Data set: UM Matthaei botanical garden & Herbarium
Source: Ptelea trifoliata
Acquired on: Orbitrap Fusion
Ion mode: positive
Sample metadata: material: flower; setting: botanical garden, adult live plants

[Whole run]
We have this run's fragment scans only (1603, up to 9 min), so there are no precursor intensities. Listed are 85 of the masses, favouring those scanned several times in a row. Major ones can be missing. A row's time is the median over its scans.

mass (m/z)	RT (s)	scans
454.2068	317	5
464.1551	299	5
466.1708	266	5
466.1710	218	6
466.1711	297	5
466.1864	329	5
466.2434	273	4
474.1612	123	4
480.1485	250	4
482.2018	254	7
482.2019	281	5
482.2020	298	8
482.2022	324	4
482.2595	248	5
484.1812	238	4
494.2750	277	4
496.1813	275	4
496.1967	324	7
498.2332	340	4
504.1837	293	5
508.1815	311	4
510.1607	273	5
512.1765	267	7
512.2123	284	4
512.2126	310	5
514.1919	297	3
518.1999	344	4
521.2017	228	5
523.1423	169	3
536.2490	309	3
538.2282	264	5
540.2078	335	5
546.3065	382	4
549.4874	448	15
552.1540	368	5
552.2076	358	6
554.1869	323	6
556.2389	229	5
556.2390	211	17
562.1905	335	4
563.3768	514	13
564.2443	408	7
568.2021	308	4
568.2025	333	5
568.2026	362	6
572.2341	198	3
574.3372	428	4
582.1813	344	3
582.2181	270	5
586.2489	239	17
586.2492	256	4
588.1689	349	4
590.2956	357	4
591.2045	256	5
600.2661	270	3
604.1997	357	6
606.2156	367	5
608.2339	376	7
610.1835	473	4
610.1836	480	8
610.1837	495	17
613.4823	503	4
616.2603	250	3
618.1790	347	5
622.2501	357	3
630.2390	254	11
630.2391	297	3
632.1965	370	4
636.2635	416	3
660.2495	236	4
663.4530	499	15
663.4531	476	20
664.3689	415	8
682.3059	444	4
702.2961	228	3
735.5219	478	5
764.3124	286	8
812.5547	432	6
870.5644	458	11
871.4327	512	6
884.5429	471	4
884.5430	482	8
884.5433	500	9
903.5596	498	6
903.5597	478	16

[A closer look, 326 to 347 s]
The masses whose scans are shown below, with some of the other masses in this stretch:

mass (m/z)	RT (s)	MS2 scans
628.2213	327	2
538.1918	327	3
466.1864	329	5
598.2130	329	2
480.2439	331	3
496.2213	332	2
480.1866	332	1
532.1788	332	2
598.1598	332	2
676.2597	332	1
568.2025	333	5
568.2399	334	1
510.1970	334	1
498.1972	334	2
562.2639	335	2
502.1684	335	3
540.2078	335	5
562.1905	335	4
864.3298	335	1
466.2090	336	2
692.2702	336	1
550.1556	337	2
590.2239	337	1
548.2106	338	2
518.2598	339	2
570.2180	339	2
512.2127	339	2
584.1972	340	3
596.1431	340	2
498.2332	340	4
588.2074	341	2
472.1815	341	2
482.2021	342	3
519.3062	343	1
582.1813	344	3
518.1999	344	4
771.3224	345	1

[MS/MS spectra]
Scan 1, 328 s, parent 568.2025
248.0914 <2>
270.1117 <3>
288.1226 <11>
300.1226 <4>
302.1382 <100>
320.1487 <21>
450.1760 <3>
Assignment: Ion C26H34NO13+, likely [M+H]+ of C26H33NO13; structure open.
Assigned peaks: m/z 288.1226 C16H18NO4+; m/z 302.1382 C17H20NO4+; m/z 320.1487 C17H22NO5+

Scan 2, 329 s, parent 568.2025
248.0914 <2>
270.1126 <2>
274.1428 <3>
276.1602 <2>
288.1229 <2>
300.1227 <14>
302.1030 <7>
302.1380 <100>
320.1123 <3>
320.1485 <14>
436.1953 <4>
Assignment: Ion C26H34NO13+, likely [M+H]+ of C26H33NO13; structure open.
Assigned peaks: m/z 300.1227 C17H18NO4+; m/z 302.1030 C16H16NO5+; m/z 302.1380 C17H20NO4+; m/z 320.1485 C17H22NO5+

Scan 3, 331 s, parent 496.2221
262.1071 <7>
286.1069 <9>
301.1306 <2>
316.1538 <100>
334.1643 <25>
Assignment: Formula candidates: C21H38NO10S+, score 0.22.

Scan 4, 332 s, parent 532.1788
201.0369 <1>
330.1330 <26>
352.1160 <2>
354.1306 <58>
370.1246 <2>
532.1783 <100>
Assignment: Ion formula probably C24H31NNaO11+. Another ion of the same compound would help confirm this.
Assigned peaks: m/z 330.1330 C18H20NO5+; m/z 354.1306 C18H21NNaO5+; m/z 532.1783 precursor

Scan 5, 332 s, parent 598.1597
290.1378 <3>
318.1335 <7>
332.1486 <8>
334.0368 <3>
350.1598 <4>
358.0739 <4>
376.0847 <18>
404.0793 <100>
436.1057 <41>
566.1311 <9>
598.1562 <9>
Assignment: Formula candidates: C20H33NNaO18+, score 0.32; C26H32NO13S+, score 0.16. Neutral losses: C6H10O5 to 436.1057.

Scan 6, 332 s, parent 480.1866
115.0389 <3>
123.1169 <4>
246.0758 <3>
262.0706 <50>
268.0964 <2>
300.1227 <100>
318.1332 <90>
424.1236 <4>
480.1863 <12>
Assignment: Ion formula probably C23H30NO10+.
Assigned peaks: m/z 262.0706 C13H12NO5+; m/z 300.1227 C17H18NO4+; m/z 318.1332 C17H20NO5+; m/z 480.1863 precursor

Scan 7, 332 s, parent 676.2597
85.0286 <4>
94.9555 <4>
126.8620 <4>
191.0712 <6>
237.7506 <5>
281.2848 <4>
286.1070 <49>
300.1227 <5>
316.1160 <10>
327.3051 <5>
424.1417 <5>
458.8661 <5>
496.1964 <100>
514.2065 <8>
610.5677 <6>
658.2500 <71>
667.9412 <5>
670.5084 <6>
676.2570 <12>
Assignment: Formula candidates: C33H42NO14+, score 0.86. If right, neutral C33H41NO14, [M+H]+. If C33H42NO14+: fragments: 658.2500 C33H40NO13+, 514.2065 C27H32NO9+, 496.1964 C27H30NO8+, 300.1227 C17H18NO4+, 286.1070 C16H16NO4+, 191.0712 C11H11O3+. Neutral losses: H2O to 658.2500, C6H12O6 to 496.1964.

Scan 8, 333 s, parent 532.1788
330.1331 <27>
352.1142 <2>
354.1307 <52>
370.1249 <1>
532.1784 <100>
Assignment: Ion formula probably C24H31NNaO11+. Another ion of the same compound would help confirm this.
Assigned peaks: m/z 330.1331 C18H20NO5+; m/z 352.1142 C18H19NNaO5+; m/z 354.1307 C18H21NNaO5+; m/z 532.1784 precursor

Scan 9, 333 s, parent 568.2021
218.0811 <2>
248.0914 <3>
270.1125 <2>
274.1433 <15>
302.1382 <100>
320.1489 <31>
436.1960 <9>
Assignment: Ion C26H34NO13+, likely [M+H]+ of C26H33NO13; structure open.
Assigned peaks: m/z 274.1433 C16H20NO3+; m/z 302.1382 C17H20NO4+; m/z 320.1489 C17H22NO5+; m/z 436.1960 C22H30NO8+

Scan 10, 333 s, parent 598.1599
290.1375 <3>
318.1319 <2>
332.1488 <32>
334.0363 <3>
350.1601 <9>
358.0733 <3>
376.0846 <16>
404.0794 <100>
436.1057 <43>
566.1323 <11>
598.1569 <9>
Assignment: Formula candidates: C22H32NO18+, score 0.18; C26H32NO13S+, score 0.16; C20H33NNaO18+, score 0.15. Neutral losses: CH4O to 566.1323, C6H10O5 to 436.1057.

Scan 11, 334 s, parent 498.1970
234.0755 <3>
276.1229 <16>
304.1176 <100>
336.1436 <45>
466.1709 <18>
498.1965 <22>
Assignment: Ion C23H32NO11+, likely [M+H]+ of C23H31NO11; structure open.
Assigned peaks: m/z 276.1229 C15H18NO4+; m/z 304.1176 C16H18NO5+; m/z 336.1436 C17H22NO6+; m/z 466.1709 C22H28NO10+; m/z 498.1965 precursor

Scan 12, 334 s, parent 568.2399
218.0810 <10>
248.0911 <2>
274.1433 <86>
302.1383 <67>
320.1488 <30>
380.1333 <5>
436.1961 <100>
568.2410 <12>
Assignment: Ion formula probably C27H38NO12+.
Assigned peaks: m/z 218.0810 C12H12NO3+; m/z 274.1433 C16H20NO3+; m/z 302.1383 C17H20NO4+; m/z 320.1488 C17H22NO5+; m/z 380.1333 C18H22NO8+; m/z 436.1961 C22H30NO8+; m/z 568.2410 precursor

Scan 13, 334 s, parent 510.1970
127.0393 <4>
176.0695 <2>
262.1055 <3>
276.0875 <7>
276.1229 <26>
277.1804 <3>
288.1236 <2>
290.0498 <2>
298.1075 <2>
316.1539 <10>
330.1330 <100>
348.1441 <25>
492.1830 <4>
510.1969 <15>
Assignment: Ion formula C24H32NO11+; adduct and structure open.
Assigned peaks: m/z 127.0393 C6H7O3+; m/z 276.0875 C14H14NO5+; m/z 276.1229 C15H18NO4+; m/z 316.1539 C18H22NO4+; m/z 330.1330 C18H20NO5+; m/z 348.1441 C18H22NO6+; m/z 510.1969 precursor

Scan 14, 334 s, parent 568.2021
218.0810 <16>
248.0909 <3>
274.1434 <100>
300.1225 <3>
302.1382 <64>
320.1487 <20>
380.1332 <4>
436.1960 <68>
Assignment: Ion formula probably C26H34NO13+. This scan alone may not settle the call.
Assigned peaks: m/z 218.0810 C12H12NO3+; m/z 274.1434 C16H20NO3+; m/z 302.1382 C17H20NO4+; m/z 320.1487 C17H22NO5+; m/z 380.1332 C18H22NO8+; m/z 436.1960 C22H30NO8+

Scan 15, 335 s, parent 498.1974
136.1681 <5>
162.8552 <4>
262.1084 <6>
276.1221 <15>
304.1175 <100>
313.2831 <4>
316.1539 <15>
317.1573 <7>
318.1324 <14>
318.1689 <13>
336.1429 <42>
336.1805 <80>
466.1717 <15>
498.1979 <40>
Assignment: Ion C23H32NO11+, likely [M+H]+ of C23H31NO11; structure open.
Assigned peaks: m/z 262.1084 C14H16NO4+; m/z 276.1221 C15H18NO4+; m/z 304.1175 C16H18NO5+; m/z 316.1539 C18H22NO4+; m/z 318.1324 C17H20NO5+; m/z 318.1689 C18H24NO4+; m/z 336.1429 C17H22NO6+; m/z 336.1805 C18H26NO5+; m/z 466.1717 C22H28NO10+; m/z 498.1979 precursor

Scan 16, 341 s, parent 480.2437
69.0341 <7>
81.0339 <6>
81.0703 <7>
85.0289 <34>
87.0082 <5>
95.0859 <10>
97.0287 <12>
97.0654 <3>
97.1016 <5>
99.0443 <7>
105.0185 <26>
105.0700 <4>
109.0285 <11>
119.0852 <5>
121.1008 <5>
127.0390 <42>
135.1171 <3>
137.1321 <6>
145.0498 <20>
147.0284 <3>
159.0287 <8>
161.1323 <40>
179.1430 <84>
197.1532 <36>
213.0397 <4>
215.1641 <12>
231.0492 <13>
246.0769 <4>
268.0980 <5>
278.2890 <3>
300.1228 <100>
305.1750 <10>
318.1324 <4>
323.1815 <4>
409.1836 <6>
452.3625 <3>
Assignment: Ion C21H38NO11+, likely [M+NH4]+ of C21H34O11; structure open.
Assigned peaks: m/z 69.0341 C4H5O+; m/z 81.0339 C5H5O+; m/z 81.0703 C6H9+; m/z 85.0289 C4H5O2+; m/z 87.0082 C3H3O3+; m/z 95.0859 C7H11+; m/z 97.0287 C5H5O2+; m/z 97.1016 C7H13+; m/z 99.0443 C5H7O2+; m/z 105.0185 C3H5O4+; m/z 109.0285 C6H5O2+; m/z 119.0852 C9H11+; m/z 121.1008 C9H13+; m/z 127.0390 C6H7O3+; m/z 137.1321 C10H17+; m/z 145.0498 C6H9O4+; m/z 159.0287 C6H7O5+; m/z 161.1323 C12H17+; m/z 179.1430 C12H19O+; m/z 197.1532 C12H21O2+; m/z 213.0397 C9H9O6+; m/z 215.1641 C12H23O3+; m/z 231.0492 C9H11O7+; m/z 246.0769 C13H12NO4+; m/z 305.1750 C18H25O4+; m/z 409.1836 C21H29O8+

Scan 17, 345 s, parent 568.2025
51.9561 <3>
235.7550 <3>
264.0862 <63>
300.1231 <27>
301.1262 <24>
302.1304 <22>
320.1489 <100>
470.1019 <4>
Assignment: Ion C26H34NO13+, likely [M+H]+ of C26H33NO13; structure open. This scan alone may not settle the call.
Assigned peaks: m/z 264.0862 C13H14NO5+; m/z 300.1231 C17H18NO4+; m/z 302.1304 C21H18O2+•; m/z 320.1489 C17H22NO5+

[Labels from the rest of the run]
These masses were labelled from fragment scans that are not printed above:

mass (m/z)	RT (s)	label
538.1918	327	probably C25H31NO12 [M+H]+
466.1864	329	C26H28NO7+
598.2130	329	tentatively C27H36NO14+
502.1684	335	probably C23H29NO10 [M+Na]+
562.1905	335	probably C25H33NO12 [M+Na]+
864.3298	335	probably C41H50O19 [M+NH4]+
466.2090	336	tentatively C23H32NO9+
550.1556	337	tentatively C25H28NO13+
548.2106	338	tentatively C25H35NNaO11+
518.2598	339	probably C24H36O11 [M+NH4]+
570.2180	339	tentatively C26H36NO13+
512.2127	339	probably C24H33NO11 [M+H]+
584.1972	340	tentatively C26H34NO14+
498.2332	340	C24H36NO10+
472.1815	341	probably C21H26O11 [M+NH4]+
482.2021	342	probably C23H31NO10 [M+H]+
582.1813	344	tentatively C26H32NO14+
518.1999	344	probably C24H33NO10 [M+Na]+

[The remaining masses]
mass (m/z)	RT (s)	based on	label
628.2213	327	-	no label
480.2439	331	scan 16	probably C21H34O11 [M+NH4]+
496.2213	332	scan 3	no label
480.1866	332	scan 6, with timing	probably [M+H]+ of the molecule that gives 502.1684 (C23H29NO10)
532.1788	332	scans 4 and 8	tentatively C24H31NNaO11+
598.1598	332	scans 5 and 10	no label
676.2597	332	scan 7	no label
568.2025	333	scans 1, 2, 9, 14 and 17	probably C26H33NO13 [M+H]+
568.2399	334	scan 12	tentatively C27H38NO12+
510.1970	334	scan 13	C24H32NO11+
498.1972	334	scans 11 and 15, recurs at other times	probably C23H31NO11 [M+H]+ (perhaps background, or a peak's tail)
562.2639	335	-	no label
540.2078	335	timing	probably [M+H]+ of the molecule that gives 562.1905 (C25H33NO12)
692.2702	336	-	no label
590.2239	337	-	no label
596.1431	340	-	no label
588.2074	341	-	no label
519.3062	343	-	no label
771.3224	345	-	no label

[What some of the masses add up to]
- At 335 s, 2 masses probably come from one molecule, C23H29NO10: 502.1684 [M+Na]+ and 480.1866 [M+H]+.
- At 335 s, 2 masses probably come from one molecule, C25H33NO12: 562.1905 [M+Na]+ and 540.2078 [M+H]+.